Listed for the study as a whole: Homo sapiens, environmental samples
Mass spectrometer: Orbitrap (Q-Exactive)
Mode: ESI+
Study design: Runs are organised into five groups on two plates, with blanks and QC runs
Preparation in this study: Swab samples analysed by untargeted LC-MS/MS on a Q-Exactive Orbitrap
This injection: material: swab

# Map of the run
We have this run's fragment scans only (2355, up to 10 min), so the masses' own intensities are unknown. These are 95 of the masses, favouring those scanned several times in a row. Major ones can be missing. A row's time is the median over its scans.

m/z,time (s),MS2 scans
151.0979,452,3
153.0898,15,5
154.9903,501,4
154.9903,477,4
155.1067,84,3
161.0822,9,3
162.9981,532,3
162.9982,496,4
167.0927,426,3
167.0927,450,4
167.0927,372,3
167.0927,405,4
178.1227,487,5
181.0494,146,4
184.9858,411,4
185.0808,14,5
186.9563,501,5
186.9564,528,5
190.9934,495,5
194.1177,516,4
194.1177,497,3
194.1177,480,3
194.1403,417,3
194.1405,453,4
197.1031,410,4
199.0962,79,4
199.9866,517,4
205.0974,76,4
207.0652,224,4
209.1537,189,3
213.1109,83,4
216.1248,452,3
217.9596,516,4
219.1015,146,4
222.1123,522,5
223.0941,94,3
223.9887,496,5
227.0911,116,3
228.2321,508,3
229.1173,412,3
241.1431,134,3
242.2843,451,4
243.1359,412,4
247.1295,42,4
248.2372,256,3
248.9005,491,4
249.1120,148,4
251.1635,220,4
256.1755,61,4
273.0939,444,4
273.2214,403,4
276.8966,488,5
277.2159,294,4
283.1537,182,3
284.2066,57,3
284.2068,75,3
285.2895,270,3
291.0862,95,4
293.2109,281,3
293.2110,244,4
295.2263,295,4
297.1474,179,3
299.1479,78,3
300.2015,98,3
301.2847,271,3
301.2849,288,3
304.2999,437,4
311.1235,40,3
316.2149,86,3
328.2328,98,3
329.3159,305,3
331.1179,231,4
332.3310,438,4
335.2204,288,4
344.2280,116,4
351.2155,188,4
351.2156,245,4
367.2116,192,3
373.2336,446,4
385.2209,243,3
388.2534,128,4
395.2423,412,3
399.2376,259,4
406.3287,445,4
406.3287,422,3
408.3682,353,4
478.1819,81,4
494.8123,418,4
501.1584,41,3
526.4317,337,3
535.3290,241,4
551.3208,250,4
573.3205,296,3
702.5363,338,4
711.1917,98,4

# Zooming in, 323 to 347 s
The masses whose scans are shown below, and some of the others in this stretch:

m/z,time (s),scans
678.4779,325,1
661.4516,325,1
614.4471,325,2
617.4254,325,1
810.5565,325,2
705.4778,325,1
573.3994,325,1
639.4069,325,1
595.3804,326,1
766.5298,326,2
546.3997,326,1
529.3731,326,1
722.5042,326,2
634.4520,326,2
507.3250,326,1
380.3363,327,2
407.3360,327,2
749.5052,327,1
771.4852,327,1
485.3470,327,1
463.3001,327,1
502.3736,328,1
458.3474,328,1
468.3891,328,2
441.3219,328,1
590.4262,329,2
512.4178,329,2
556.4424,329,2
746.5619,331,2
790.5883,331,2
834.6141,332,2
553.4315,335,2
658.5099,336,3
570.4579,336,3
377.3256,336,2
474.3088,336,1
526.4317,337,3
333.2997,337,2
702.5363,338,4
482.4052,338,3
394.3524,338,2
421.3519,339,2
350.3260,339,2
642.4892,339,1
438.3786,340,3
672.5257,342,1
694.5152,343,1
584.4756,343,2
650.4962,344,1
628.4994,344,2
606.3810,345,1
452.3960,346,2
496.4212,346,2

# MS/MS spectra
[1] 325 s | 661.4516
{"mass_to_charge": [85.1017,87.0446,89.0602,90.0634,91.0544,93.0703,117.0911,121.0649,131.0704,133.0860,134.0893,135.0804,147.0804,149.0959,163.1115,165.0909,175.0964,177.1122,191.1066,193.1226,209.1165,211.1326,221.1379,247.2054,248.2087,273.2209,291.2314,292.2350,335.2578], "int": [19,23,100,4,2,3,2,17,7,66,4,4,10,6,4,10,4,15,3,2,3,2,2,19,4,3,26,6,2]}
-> Tentatively CCCCCCCCCc1ccc(OCCOCCOCCOCCOCCOCCOCCOCCOCCOCCO)cc1 or a related isomer (C35H64O11, [M+H]+). Class: Phenol ethers.
Peak formulas, by exact mass:
  m/z 85.1017 C6H13+
  m/z 87.0446 C4H7O2+
  m/z 89.0602 C4H9O2+
  m/z 121.0649 C8H9O+
  m/z 131.0704 C6H11O3+
  m/z 133.0860 C6H13O3+
  m/z 147.0804 C10H11O+
  m/z 149.0959 C10H13O+
  m/z 165.0909 C10H13O2+
  m/z 177.1122 C8H17O4+
  m/z 247.2054 C17H27O+
  m/z 291.2314 C19H31O2+
Candidates for C35H64O11 [M+H]+, with the chance of each:
  28% CCCCCCCCCc1ccc(OCCOCCOCCOCCOCCOCCOCCOCCOCCOCCO)cc1
  7% CC(C)C(C)CC(C)(C)c1ccc(OCCOCCOCCOCCOCCOCCOCCOCCOCCOCCO)cc1
  3% CCCCCCC(C)(C)c1ccc(OCCOCCOCCOCCOCCOCCOCCOCCOCCOCCO)cc1
  3% CCC(C)CCC(CC)c1ccc(OCCOCCOCCOCCOCCOCCOCCOCCOCCOCCO)cc1
  3% CC(C)CCCCCCc1ccc(OCCOCCOCCOCCOCCOCCOCCOCCOCCOCCO)cc1
  56% other

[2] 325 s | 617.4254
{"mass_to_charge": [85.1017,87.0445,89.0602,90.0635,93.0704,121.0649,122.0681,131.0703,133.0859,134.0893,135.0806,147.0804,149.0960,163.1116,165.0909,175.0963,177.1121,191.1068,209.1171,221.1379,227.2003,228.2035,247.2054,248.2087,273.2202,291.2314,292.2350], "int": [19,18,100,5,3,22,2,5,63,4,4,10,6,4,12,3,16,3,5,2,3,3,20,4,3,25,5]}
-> [M+H]+ of C33H60O10: Nonoxynol-9, CCCCCCCCCc1ccc(OCCOCCOCCOCCOCCOCCOCCOCCOCCO)cc1, or an isomer much like it. Class: Phenol ethers.
Peak formulas, by exact mass:
  m/z 85.1017 C6H13+
  m/z 87.0445 C4H7O2+
  m/z 89.0602 C4H9O2+
  m/z 121.0649 C8H9O+
  m/z 131.0703 C6H11O3+
  m/z 133.0859 C6H13O3+
  m/z 147.0804 C10H11O+
  m/z 149.0960 C10H13O+
  m/z 165.0909 C10H13O2+
  m/z 177.1121 C8H17O4+
  m/z 209.1171 C12H17O3+
  m/z 247.2054 C17H27O+
  m/z 291.2314 C19H31O2+
Candidates for C33H60O10 [M+H]+, with the chance of each:
  38% Nonoxynol-9, CCCCCCCCCc1ccc(OCCOCCOCCOCCOCCOCCOCCOCCOCCO)cc1
  13% CCC(C)CC(C)(CC)c1ccc(OCCOCCOCCOCCOCCOCCOCCOCCOCCO)cc1
  9% CCC(C)CCC(CC)c1ccc(OCCOCCOCCOCCOCCOCCOCCOCCOCCO)cc1
  6% CCCCCCC(C)(C)c1ccc(OCCOCCOCCOCCOCCOCCOCCOCCOCCO)cc1
  34% other

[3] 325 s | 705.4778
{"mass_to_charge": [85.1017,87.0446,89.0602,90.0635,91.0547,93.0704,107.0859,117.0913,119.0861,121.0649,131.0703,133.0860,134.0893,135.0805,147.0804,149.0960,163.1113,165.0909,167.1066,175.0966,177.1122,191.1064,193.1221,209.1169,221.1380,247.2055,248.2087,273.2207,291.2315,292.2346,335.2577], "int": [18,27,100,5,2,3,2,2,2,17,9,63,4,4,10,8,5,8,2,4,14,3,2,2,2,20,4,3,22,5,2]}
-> Tentatively CCCCCCCCCc1ccc(OCCOCCOCCOCCOCCOCCOCCOCCOCCOCCOCCO)cc1 or a related isomer (C37H68O12, [M+H]+).
Peak formulas, by exact mass:
  m/z 85.1017 C6H13+
  m/z 87.0446 C4H7O2+
  m/z 89.0602 C4H9O2+
  m/z 121.0649 C8H9O+
  m/z 131.0703 C6H11O3+
  m/z 133.0860 C6H13O3+
  m/z 135.0805 C9H11O+
  m/z 147.0804 C10H11O+
  m/z 149.0960 C10H13O+
  m/z 163.1113 C11H15O+
  m/z 165.0909 C10H13O2+
  m/z 175.0966 C8H15O4+
  m/z 177.1122 C8H17O4+
  m/z 247.2055 C17H27O+
  m/z 291.2315 C19H31O2+
Candidates for C37H68O12 [M+H]+, with the chance of each:
  38% CCCCCCCCCc1ccc(OCCOCCOCCOCCOCCOCCOCCOCCOCCOCCOCCO)cc1
  4% CCCCCCC(C)(C)c1ccc(OCCOCCOCCOCCOCCOCCOCCOCCOCCOCCOCCO)cc1
  3% CCC(C)CCC(CC)c1ccc(OCCOCCOCCOCCOCCOCCOCCOCCOCCOCCOCCO)cc1
  55% other

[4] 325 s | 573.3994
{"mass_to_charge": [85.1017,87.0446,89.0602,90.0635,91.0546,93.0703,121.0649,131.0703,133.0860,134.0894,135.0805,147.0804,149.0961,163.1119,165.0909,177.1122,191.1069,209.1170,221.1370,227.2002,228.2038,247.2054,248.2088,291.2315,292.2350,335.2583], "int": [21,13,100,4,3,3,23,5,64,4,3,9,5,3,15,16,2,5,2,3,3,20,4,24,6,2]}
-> Tentatively CCCCCCCCCc1ccc(OCCOCCOCCOCCOCCOCCOCCOCCO)cc1 or a related isomer (C31H56O9, [M+H]+). Class: Phenol ethers.
Peak formulas, by exact mass:
  m/z 85.1017 C6H13+
  m/z 87.0446 C4H7O2+
  m/z 121.0649 C8H9O+
  m/z 131.0703 C6H11O3+
  m/z 147.0804 C10H11O+
  m/z 149.0961 C10H13O+
  m/z 165.0909 C10H13O2+
  m/z 209.1170 C12H17O3+
  m/z 247.2054 C17H27O+
  m/z 291.2315 C19H31O2+
Candidates for C31H56O9 [M+H]+, with the chance of each:
  25% CCCCCCCCCc1ccc(OCCOCCOCCOCCOCCOCCOCCOCCO)cc1
  6% CCCCCCC(C)(C)c1ccc(OCCOCCOCCOCCOCCOCCOCCOCCO)cc1
  3% CCC(C)CCC(CC)c1ccc(OCCOCCOCCOCCOCCOCCOCCOCCO)cc1
  66% other

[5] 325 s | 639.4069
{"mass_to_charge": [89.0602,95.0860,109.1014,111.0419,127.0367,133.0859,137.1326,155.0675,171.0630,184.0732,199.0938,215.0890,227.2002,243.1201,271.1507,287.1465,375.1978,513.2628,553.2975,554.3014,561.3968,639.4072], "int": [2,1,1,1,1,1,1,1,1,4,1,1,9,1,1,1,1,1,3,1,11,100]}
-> Appears at about the same time as scan 2, and together they fit one molecule, C33H60O10, as [M+H]+ there and [M+Na]+ here. Without that clue: Small ions: 137.1326 C10H17+, 95.0860 C7H11+, 89.0602 C4H9O2+. Often a marker: 89.0602 (polyethylene glycol unit); isomers are possible. Formula candidates: C33H60NaO10+, score 0.26.

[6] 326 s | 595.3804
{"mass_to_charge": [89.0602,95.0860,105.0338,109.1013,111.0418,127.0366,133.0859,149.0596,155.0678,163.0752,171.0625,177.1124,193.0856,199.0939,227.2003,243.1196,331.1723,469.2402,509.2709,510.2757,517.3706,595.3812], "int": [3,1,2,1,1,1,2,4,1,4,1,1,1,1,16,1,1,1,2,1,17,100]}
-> Appears at about the same time as scan 4, and the two masses fit one molecule, C31H56O9, as [M+H]+ there and [M+Na]+ here. So this ion is probably C31H56NaO9+.
Peak formulas, by exact mass:
  m/z 105.0338 C7H5O+
  m/z 111.0418 C4H8NaO2+
  m/z 149.0596 C9H9O2+
  m/z 155.0678 C6H12NaO3+
  m/z 163.0752 C10H11O2+
  m/z 171.0625 C6H12NaO4+
  m/z 193.0856 C11H13O3+
  m/z 199.0939 C8H16NaO4+
  m/z 227.2003 C14H27O2+
  m/z 243.1196 C10H20NaO5+
  m/z 331.1723 C14H28NaO7+
  m/z 509.2709 C25H42NaO9+ loss of C6H14
  m/z 595.3812 C31H56NaO9+ precursor
Candidates for C31H56O9 [M+Na]+, with the chance of each:
  12% CCCCCCC(C)(C)c1ccc(OCCOCCOCCOCCOCCOCCOCCOCCO)cc1
  88% other

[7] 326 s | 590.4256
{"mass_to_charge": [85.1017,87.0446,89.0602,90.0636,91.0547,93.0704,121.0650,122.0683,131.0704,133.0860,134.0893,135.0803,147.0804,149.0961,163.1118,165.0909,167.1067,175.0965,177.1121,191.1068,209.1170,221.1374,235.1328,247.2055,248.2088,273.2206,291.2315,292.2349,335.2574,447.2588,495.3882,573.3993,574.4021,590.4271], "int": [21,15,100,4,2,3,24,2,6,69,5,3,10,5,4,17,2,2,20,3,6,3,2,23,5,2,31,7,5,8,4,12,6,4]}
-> Elutes with scan 4, and the two masses fit one molecule, C31H56O9, as [M+H]+ there and [M+NH4]+ here. Tentatively CCCCCCCCCc1ccc(OCCOCCOCCOCCOCCOCCOCCOCCO)cc1 or a related isomer (C31H56O9, [M+NH4]+).
Peak formulas, by exact mass:
  m/z 85.1017 C6H13+
  m/z 87.0446 C4H7O2+
  m/z 121.0650 C8H9O+
  m/z 131.0704 C6H11O3+
  m/z 147.0804 C10H11O+
  m/z 149.0961 C10H13O+
  m/z 165.0909 C10H13O2+
  m/z 209.1170 C12H17O3+
  m/z 247.2055 C17H27O+
  m/z 291.2315 C19H31O2+
  m/z 447.2588 C22H39O9+ loss of C9H21N
  m/z 573.3993 C31H57O9+ loss of NH3
  m/z 590.4271 C31H60NO9+ precursor
Candidates for C31H56O9 [M+NH4]+, with the chance of each:
  30% CCCCCCCCCc1ccc(OCCOCCOCCOCCOCCOCCOCCOCCO)cc1
  20% CCCCCCC(C)(C)c1ccc(OCCOCCOCCOCCOCCOCCOCCOCCO)cc1
  50% other

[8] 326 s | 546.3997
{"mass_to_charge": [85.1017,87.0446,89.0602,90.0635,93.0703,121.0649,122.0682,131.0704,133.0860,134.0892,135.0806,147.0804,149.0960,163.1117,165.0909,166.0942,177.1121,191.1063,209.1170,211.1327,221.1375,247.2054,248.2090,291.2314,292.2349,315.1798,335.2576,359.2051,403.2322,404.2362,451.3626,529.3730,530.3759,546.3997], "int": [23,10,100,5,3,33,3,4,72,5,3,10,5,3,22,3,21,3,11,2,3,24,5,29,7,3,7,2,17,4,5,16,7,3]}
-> Tentatively CCCCCCCCCc1ccc(OCCOCCOCCOCCOCCOCCOCCO)cc1 or a related isomer (C29H52O8, [M+NH4]+).
Peak formulas, by exact mass:
  m/z 85.1017 C6H13+
  m/z 87.0446 C4H7O2+
  m/z 121.0649 C8H9O+
  m/z 147.0804 C10H11O+
  m/z 149.0960 C10H13O+
  m/z 165.0909 C10H13O2+
  m/z 209.1170 C12H17O3+
  m/z 247.2054 C17H27O+
  m/z 291.2314 C19H31O2+
  m/z 403.2322 C20H35O8+ loss of C9H21N
  m/z 451.3626 C24H51O7+ loss of C5H5NO
  m/z 529.3730 C29H53O8+ loss of NH3
  m/z 546.3997 C29H56NO8+ precursor
Candidates for C29H52O8 [M+NH4]+, with the chance of each:
  22% CCCCCCCCCc1ccc(OCCOCCOCCOCCOCCOCCOCCO)cc1
  18% CCCCCCC(C)(C)c1ccc(OCCOCCOCCOCCOCCOCCOCCO)cc1
  60% other

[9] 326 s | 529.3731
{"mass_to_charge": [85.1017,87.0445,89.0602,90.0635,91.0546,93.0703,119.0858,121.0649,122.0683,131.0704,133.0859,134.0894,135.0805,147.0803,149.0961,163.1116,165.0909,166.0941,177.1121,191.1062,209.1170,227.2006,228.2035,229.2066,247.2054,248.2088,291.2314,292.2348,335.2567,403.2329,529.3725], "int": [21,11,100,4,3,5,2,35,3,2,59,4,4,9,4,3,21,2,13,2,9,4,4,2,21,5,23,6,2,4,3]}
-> Elutes with scan 8, and the two masses fit one molecule, C29H52O8, as [M+NH4]+ there and [M+H]+ here. That would make the ion C29H53O8+.
Peak formulas, by exact mass:
  m/z 85.1017 C6H13+
  m/z 87.0445 C4H7O2+
  m/z 93.0703 C7H9+
  m/z 121.0649 C8H9O+
  m/z 147.0803 C10H11O+
  m/z 149.0961 C10H13O+
  m/z 165.0909 C10H13O2+
  m/z 209.1170 C12H17O3+
  m/z 247.2054 C17H27O+
  m/z 291.2314 C19H31O2+
  m/z 403.2329 C20H35O8+ loss of C9H18
  m/z 529.3725 C29H53O8+ precursor
Candidates for C29H52O8 [M+H]+, with the chance of each:
  22% CCCCCCCCCc1ccc(OCCOCCOCCOCCOCCOCCOCCO)cc1
  15% CCCCCCC(C)(C)c1ccc(OCCOCCOCCOCCOCCOCCOCCO)cc1
  63% other

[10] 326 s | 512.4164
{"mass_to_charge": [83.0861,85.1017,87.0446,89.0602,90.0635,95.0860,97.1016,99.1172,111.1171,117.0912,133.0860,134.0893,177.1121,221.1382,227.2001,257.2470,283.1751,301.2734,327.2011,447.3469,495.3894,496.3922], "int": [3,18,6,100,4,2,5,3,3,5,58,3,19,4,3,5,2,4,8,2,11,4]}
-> Tentatively Dodecylheptaglycol, CCCCCCCCCCCCOCCOCCOCCOCCOCCOCCOCCO or a related isomer (C26H54O8, [M+NH4]+).
Peak formulas, by exact mass:
  m/z 85.1017 C6H13+
  m/z 87.0446 C4H7O2+
  m/z 89.0602 C4H9O2+
  m/z 97.1016 C7H13+
  m/z 117.0912 C6H13O2+
  m/z 133.0860 C6H13O3+
  m/z 177.1121 C8H17O4+
  m/z 221.1382 C10H21O5+
  m/z 257.2470 C16H33O2+
  m/z 327.2011 C14H31O8+ loss of C12H27N
  m/z 495.3894 C26H55O8+ loss of NH3

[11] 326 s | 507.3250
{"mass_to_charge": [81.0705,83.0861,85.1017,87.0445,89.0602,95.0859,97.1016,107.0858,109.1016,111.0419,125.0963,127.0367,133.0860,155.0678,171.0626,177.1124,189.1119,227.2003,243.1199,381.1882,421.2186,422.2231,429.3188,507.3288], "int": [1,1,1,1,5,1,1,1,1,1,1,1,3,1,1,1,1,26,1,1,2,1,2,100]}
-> Small ions: 133.0860 C6H13O3+, 95.0859 C7H11+, 89.0602 C4H9O2+. Often a marker: 89.0602 (polyethylene glycol unit); isomers are possible.

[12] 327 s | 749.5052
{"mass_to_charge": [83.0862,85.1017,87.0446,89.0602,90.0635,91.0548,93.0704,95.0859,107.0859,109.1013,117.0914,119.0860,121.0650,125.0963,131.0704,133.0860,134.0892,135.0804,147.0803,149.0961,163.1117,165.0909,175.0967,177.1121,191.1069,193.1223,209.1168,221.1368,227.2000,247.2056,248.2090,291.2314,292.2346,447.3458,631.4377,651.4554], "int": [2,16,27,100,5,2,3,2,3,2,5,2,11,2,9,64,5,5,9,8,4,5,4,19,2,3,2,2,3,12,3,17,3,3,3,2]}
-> Tentatively CCCCCCCCCc1ccc(OCCOCCOCCOCCOCCOCCOCCOCCOCCOCCOCCOCCO)cc1 or a related isomer (C39H72O13, [M+H]+).
Peak formulas, by exact mass:
  m/z 85.1017 C6H13+
  m/z 87.0446 C4H7O2+
  m/z 89.0602 C4H9O2+
  m/z 117.0914 C6H13O2+
  m/z 121.0650 C8H9O+
  m/z 131.0704 C6H11O3+
  m/z 133.0860 C6H13O3+
  m/z 135.0804 C9H11O+
  m/z 147.0803 C10H11O+
  m/z 149.0961 C10H13O+
  m/z 165.0909 C10H13O2+
  m/z 175.0967 C8H15O4+
  m/z 177.1121 C8H17O4+
  m/z 247.2056 C17H27O+
  m/z 291.2314 C19H31O2+
Candidates for C39H72O13 [M+H]+, with the chance of each:
  38% CCCCCCCCCc1ccc(OCCOCCOCCOCCOCCOCCOCCOCCOCCOCCOCCOCCO)cc1
  62% other

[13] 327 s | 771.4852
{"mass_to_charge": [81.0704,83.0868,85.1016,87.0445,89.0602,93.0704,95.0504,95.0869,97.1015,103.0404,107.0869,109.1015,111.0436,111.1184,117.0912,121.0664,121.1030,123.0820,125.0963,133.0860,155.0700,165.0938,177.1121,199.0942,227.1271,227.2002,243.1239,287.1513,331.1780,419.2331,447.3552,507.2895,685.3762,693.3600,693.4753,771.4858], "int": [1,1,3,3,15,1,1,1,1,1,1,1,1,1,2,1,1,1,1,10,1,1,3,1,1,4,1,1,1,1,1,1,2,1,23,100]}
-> Appears at about the same time as scan 12, and the two masses fit one molecule, C39H72O13, as [M+H]+ there and [M+Na]+ here. The ion is then C39H72NaO13+.
Peak formulas, by exact mass:
  m/z 81.0704 C6H9+
  m/z 85.1016 C6H13+
  m/z 87.0445 C4H7O2+
  m/z 89.0602 C4H9O2+
  m/z 93.0704 C7H9+
  m/z 97.1015 C7H13+
  m/z 109.1015 C8H13+
  m/z 117.0912 C6H13O2+
  m/z 125.0963 C8H13O+
  m/z 133.0860 C6H13O3+
  m/z 177.1121 C8H17O4+
  m/z 199.0942 C8H16NaO4+
  m/z 227.1271 C12H19O4+
  m/z 227.2002 C14H27O2+
  m/z 685.3762 C33H58NaO13+ loss of C6H14
  m/z 771.4858 C39H72NaO13+ precursor

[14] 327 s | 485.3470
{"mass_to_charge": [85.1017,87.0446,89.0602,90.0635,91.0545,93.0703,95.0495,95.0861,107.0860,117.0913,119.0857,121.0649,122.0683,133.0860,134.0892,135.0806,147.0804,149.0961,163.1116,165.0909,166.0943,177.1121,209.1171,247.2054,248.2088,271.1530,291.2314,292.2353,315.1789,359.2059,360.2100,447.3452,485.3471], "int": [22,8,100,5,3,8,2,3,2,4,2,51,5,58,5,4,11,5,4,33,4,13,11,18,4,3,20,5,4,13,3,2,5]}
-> Tentatively CCCCCCCCCc1ccc(OCCOCCOCCOCCOCCOCCO)cc1 or a related isomer (C27H48O7, [M+H]+).
Peak formulas, by exact mass:
  m/z 85.1017 C6H13+
  m/z 87.0446 C4H7O2+
  m/z 93.0703 C7H9+
  m/z 121.0649 C8H9O+
  m/z 135.0806 C9H11O+
  m/z 147.0804 C10H11O+
  m/z 149.0961 C10H13O+
  m/z 165.0909 C10H13O2+
  m/z 209.1171 C12H17O3+
  m/z 247.2054 C17H27O+
  m/z 291.2314 C19H31O2+ loss of C8H18O5
  m/z 359.2059 C18H31O7+ loss of C9H18
  m/z 485.3471 C27H49O7+ precursor
Candidates for C27H48O7 [M+H]+, with the chance of each:
  12% CCCCCCCCCc1ccc(OCCOCCOCCOCCOCCOCCO)cc1
  12% CCCCCCC(C)(C)c1ccc(OCCOCCOCCOCCOCCOCCO)cc1
  76% other

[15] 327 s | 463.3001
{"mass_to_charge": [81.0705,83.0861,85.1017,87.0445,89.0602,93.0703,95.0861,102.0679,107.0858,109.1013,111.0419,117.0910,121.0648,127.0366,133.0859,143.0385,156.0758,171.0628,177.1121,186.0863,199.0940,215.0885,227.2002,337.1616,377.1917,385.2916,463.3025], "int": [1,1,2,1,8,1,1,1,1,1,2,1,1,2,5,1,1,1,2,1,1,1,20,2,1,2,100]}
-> Ion C25H44NaO6+, likely [M+Na]+ of C25H44O6; structure open. This ion alone may not settle the call.
Peak formulas, by exact mass:
  m/z 85.1017 C6H13+
  m/z 87.0445 C4H7O2+
  m/z 95.0861 C7H11+
  m/z 111.0419 C4H8NaO2+
  m/z 121.0648 C8H9O+
  m/z 127.0366 C4H8NaO3+
  m/z 171.0628 C6H12NaO4+
  m/z 199.0940 C8H16NaO4+
  m/z 227.2002 C14H27O2+
  m/z 337.1616 C16H26NaO6+ loss of C9H18
  m/z 463.3025 C25H44NaO6+ precursor

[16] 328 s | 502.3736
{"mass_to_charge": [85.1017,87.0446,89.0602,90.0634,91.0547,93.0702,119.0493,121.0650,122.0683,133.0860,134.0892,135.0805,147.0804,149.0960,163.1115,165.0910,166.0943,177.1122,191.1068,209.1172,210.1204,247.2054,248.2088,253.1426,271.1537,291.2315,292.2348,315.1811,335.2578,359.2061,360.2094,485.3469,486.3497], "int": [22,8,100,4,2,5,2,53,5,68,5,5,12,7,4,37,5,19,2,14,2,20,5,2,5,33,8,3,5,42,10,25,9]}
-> Appears at about the same time as scan 14, and the two masses fit one molecule, C27H48O7, as [M+H]+ there and [M+NH4]+ here. That would make the ion C27H52NO7+.
Peak formulas, by exact mass:
  m/z 85.1017 C6H13+
  m/z 87.0446 C4H7O2+
  m/z 93.0702 C7H9+
  m/z 121.0650 C8H9O+
  m/z 135.0805 C9H11O+
  m/z 147.0804 C10H11O+
  m/z 149.0960 C10H13O+
  m/z 165.0910 C10H13O2+
  m/z 209.1172 C12H17O3+
  m/z 247.2054 C17H27O+
  m/z 271.1537 C14H23O5+
  m/z 359.2061 C18H31O7+ loss of C9H21N
  m/z 485.3469 C27H49O7+ loss of NH3
Candidates for C27H48O7 [M+NH4]+, with the chance of each:
  21% CCCCCCC(C)(C)c1ccc(OCCOCCOCCOCCOCCOCCO)cc1
  14% CCCCCCCCCc1ccc(OCCOCCOCCOCCOCCOCCO)cc1
  65% other

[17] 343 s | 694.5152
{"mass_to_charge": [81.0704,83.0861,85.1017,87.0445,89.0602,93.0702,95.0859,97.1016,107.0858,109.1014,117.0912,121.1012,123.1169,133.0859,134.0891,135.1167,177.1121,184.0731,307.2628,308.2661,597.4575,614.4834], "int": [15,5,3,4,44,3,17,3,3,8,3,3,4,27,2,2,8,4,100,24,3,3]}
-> Small ions: 109.1014 C8H13+, 95.0859 C7H11+, 89.0602 C4H9O2+, 81.0704 C6H9+. Often a marker: 89.0602 (polyethylene glycol unit); isomers are possible.

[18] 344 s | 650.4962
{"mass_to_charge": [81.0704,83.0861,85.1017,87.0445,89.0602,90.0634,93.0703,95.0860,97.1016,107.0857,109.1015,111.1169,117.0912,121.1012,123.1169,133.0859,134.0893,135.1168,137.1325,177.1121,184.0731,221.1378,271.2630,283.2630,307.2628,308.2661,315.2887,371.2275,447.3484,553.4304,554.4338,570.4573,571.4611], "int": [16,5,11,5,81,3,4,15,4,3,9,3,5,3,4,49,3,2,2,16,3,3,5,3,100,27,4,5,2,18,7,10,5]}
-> Small ions: 109.1015 C8H13+, 95.0860 C7H11+, 89.0602 C4H9O2+, 85.1017 C6H13+, 81.0704 C6H9+. Often a marker: 89.0602 (polyethylene glycol unit); isomers are possible.

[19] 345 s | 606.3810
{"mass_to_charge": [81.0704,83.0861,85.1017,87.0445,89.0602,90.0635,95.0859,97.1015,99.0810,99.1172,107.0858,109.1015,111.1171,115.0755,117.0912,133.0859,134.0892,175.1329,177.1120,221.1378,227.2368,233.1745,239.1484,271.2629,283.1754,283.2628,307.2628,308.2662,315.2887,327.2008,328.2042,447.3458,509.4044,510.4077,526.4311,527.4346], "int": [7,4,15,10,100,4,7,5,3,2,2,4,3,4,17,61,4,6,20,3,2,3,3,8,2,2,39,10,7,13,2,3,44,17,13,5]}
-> Small ions: 117.0912 C6H13O2+, 97.1015 C7H13+, 95.0859 C7H11+, 89.0602 C4H9O2+, 87.0445 C4H7O2+, 85.1017 C6H13+, 81.0704 C6H9+. Often a marker: 89.0602 (polyethylene glycol unit); isomers are possible.

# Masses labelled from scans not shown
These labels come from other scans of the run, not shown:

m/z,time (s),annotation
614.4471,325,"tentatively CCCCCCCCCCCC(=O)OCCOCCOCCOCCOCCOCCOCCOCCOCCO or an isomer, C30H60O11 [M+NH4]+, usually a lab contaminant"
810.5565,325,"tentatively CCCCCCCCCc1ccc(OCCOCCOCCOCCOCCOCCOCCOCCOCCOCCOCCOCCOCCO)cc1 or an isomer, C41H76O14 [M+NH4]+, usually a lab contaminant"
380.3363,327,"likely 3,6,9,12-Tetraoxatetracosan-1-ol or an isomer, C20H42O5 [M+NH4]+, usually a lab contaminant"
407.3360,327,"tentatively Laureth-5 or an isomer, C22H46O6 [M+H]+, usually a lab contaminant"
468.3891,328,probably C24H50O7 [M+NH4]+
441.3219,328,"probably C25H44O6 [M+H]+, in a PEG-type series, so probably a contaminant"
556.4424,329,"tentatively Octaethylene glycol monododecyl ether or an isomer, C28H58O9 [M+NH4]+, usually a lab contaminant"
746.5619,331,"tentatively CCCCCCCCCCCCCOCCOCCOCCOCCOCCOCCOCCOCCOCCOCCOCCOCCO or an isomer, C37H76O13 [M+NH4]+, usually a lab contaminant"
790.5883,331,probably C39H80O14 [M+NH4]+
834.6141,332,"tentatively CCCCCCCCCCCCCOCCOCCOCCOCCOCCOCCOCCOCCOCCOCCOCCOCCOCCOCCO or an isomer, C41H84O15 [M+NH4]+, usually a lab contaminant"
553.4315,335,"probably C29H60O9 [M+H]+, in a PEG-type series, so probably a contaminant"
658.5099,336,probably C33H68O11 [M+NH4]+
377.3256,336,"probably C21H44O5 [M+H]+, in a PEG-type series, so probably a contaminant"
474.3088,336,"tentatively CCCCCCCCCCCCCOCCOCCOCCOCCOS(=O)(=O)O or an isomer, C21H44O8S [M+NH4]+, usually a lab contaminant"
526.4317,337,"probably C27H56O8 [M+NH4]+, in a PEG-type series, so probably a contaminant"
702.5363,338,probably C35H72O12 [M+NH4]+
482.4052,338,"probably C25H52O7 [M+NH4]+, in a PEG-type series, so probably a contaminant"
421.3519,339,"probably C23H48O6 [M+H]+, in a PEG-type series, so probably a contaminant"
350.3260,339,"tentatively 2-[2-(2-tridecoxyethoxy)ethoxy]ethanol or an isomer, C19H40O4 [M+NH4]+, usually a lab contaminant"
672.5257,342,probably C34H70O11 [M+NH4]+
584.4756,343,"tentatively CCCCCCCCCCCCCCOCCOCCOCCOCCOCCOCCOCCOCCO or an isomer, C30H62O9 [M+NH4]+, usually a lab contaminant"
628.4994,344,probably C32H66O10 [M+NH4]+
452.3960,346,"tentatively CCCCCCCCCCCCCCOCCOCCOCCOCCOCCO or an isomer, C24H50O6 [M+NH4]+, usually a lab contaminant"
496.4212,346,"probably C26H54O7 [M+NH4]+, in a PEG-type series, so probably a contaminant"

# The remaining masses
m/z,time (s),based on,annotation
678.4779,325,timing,"probably [M+NH4]+ of the molecule that gives 661.4516 (C35H64O11), usually a lab contaminant"
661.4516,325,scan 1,"tentatively CCCCCCCCCc1ccc(OCCOCCOCCOCCOCCOCCOCCOCCOCCOCCO)cc1 or an isomer, C35H64O11 [M+H]+, usually a lab contaminant"
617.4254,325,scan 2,"Nonoxynol-9 or an isomer, C33H60O10 [M+H]+, usually a lab contaminant"
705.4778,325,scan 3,"tentatively CCCCCCCCCc1ccc(OCCOCCOCCOCCOCCOCCOCCOCCOCCOCCOCCO)cc1 or an isomer, C37H68O12 [M+H]+, usually a lab contaminant"
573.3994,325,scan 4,"tentatively CCCCCCCCCc1ccc(OCCOCCOCCOCCOCCOCCOCCOCCO)cc1 or an isomer, C31H56O9 [M+H]+, usually a lab contaminant"
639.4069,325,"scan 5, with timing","probably [M+Na]+ of the molecule that gives 617.4254 (Nonoxynol-9 or an isomer), usually a lab contaminant"
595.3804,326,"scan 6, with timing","probably [M+Na]+ of the molecule that gives 573.3994 (tentatively CCCCCCCCCc1ccc(OCCOCCOCCOCCOCCOCCOCCOCCO)cc1 or an isomer), usually a lab contaminant"
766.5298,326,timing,"probably [M+NH4]+ of the molecule that gives 749.5052 (C39H72O13), usually a lab contaminant"
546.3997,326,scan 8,"tentatively CCCCCCCCCc1ccc(OCCOCCOCCOCCOCCOCCOCCO)cc1 or an isomer, C29H52O8 [M+NH4]+, usually a lab contaminant"
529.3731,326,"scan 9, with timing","probably [M+H]+ of the molecule that gives 546.3997 (tentatively CCCCCCCCCc1ccc(OCCOCCOCCOCCOCCOCCOCCO)cc1 or an isomer), usually a lab contaminant"
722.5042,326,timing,"probably [M+NH4]+ of the molecule that gives 705.4778 (C37H68O12), usually a lab contaminant"
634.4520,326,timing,"probably [M+NH4]+ of the molecule that gives 617.4254 (Nonoxynol-9 or an isomer), usually a lab contaminant"
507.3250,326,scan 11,no label
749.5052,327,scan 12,"tentatively CCCCCCCCCc1ccc(OCCOCCOCCOCCOCCOCCOCCOCCOCCOCCOCCOCCO)cc1 or an isomer, C39H72O13 [M+H]+, usually a lab contaminant"
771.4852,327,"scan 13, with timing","probably [M+Na]+ of the molecule that gives 749.5052 (C39H72O13), usually a lab contaminant"
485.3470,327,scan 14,"tentatively CCCCCCCCCc1ccc(OCCOCCOCCOCCOCCOCCO)cc1 or an isomer, C27H48O7 [M+H]+, usually a lab contaminant"
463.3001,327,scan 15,probably C25H44O6 [M+Na]+
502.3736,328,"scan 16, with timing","probably [M+NH4]+ of the molecule that gives 485.3470 (tentatively CCCCCCCCCc1ccc(OCCOCCOCCOCCOCCOCCO)cc1 or an isomer), usually a lab contaminant"
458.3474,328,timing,"probably [M+NH4]+ of the molecule that gives 441.3219 (C25H44O6), in a PEG-type series, so probably a contaminant"
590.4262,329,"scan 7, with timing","probably [M+NH4]+ of the molecule that gives 573.3994 (tentatively CCCCCCCCCc1ccc(OCCOCCOCCOCCOCCOCCOCCOCCO)cc1 or an isomer), usually a lab contaminant"
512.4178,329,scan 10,"tentatively Dodecylheptaglycol or an isomer, C26H54O8 [M+NH4]+, usually a lab contaminant"
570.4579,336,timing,"probably [M+NH4]+ of the molecule that gives 553.4315 (C29H60O9), in a PEG-type series, so probably a contaminant"
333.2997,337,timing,"probably [M+H]+ of the molecule that gives 350.3260 (tentatively 2-[2-(2-tridecoxyethoxy)ethoxy]ethanol or an isomer), usually a lab contaminant"
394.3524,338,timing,"probably [M+NH4]+ of the molecule that gives 377.3256 (C21H44O5), in a PEG-type series, so probably a contaminant"
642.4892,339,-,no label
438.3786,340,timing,"probably [M+NH4]+ of the molecule that gives 421.3519 (C23H48O6), in a PEG-type series, so probably a contaminant"
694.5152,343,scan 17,no label
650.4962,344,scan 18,no label
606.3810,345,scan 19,no label

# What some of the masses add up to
- At 325 s, 2 masses probably come from one molecule, tentatively CCCCCCCCCc1ccc(OCCOCCOCCOCCOCCOCCOCCOCCOCCOCCO)cc1 or an isomer (C35H64O11), usually a lab contaminant: 661.4516 [M+H]+ and 678.4779 [M+NH4]+.
- At 325 s, 3 masses probably come from one molecule, Nonoxynol-9 or an isomer (C33H60O10), usually a lab contaminant: 617.4254 [M+H]+, 639.4069 [M+Na]+ and 634.4520 [M+NH4]+.
- At 325 s, 2 masses probably come from one molecule, tentatively CCCCCCCCCc1ccc(OCCOCCOCCOCCOCCOCCOCCOCCOCCOCCOCCO)cc1 or an isomer (C37H68O12), usually a lab contaminant: 705.4778 [M+H]+ and 722.5042 [M+NH4]+.
- At 325 s, 3 masses probably come from one molecule, tentatively CCCCCCCCCc1ccc(OCCOCCOCCOCCOCCOCCOCCOCCO)cc1 or an isomer (C31H56O9), usually a lab contaminant: 573.3994 [M+H]+, 595.3804 [M+Na]+ and 590.4262 [M+NH4]+.
- At 326 s, 2 masses probably come from one molecule, tentatively CCCCCCCCCc1ccc(OCCOCCOCCOCCOCCOCCOCCO)cc1 or an isomer (C29H52O8), usually a lab contaminant: 546.3997 [M+NH4]+ and 529.3731 [M+H]+.
- At 327 s, 3 masses probably come from one molecule, tentatively CCCCCCCCCc1ccc(OCCOCCOCCOCCOCCOCCOCCOCCOCCOCCOCCOCCO)cc1 or an isomer (C39H72O13), usually a lab contaminant: 749.5052 [M+H]+, 771.4852 [M+Na]+ and 766.5298 [M+NH4]+.
- At 327 s, 2 masses probably come from one molecule, tentatively CCCCCCCCCc1ccc(OCCOCCOCCOCCOCCOCCO)cc1 or an isomer (C27H48O7), usually a lab contaminant: 485.3470 [M+H]+ and 502.3736 [M+NH4]+.
- At 328 s, 2 masses probably come from one molecule, C25H44O6, in a PEG-type series, so probably a contaminant: 441.3219 [M+H]+ and 458.3474 [M+NH4]+.
- At 335 s, 2 masses probably come from one molecule, C29H60O9, in a PEG-type series, so probably a contaminant: 553.4315 [M+H]+ and 570.4579 [M+NH4]+.
- At 336 s, 2 masses probably come from one molecule, C21H44O5, in a PEG-type series, so probably a contaminant: 377.3256 [M+H]+ and 394.3524 [M+NH4]+.
- At 339 s, 2 masses probably come from one molecule, C23H48O6, in a PEG-type series, so probably a contaminant: 421.3519 [M+H]+ and 438.3786 [M+NH4]+.
- At 339 s, 2 masses probably come from one molecule, tentatively 2-[2-(2-tridecoxyethoxy)ethoxy]ethanol or an isomer (C19H40O4), usually a lab contaminant: 350.3260 [M+NH4]+ and 333.2997 [M+H]+.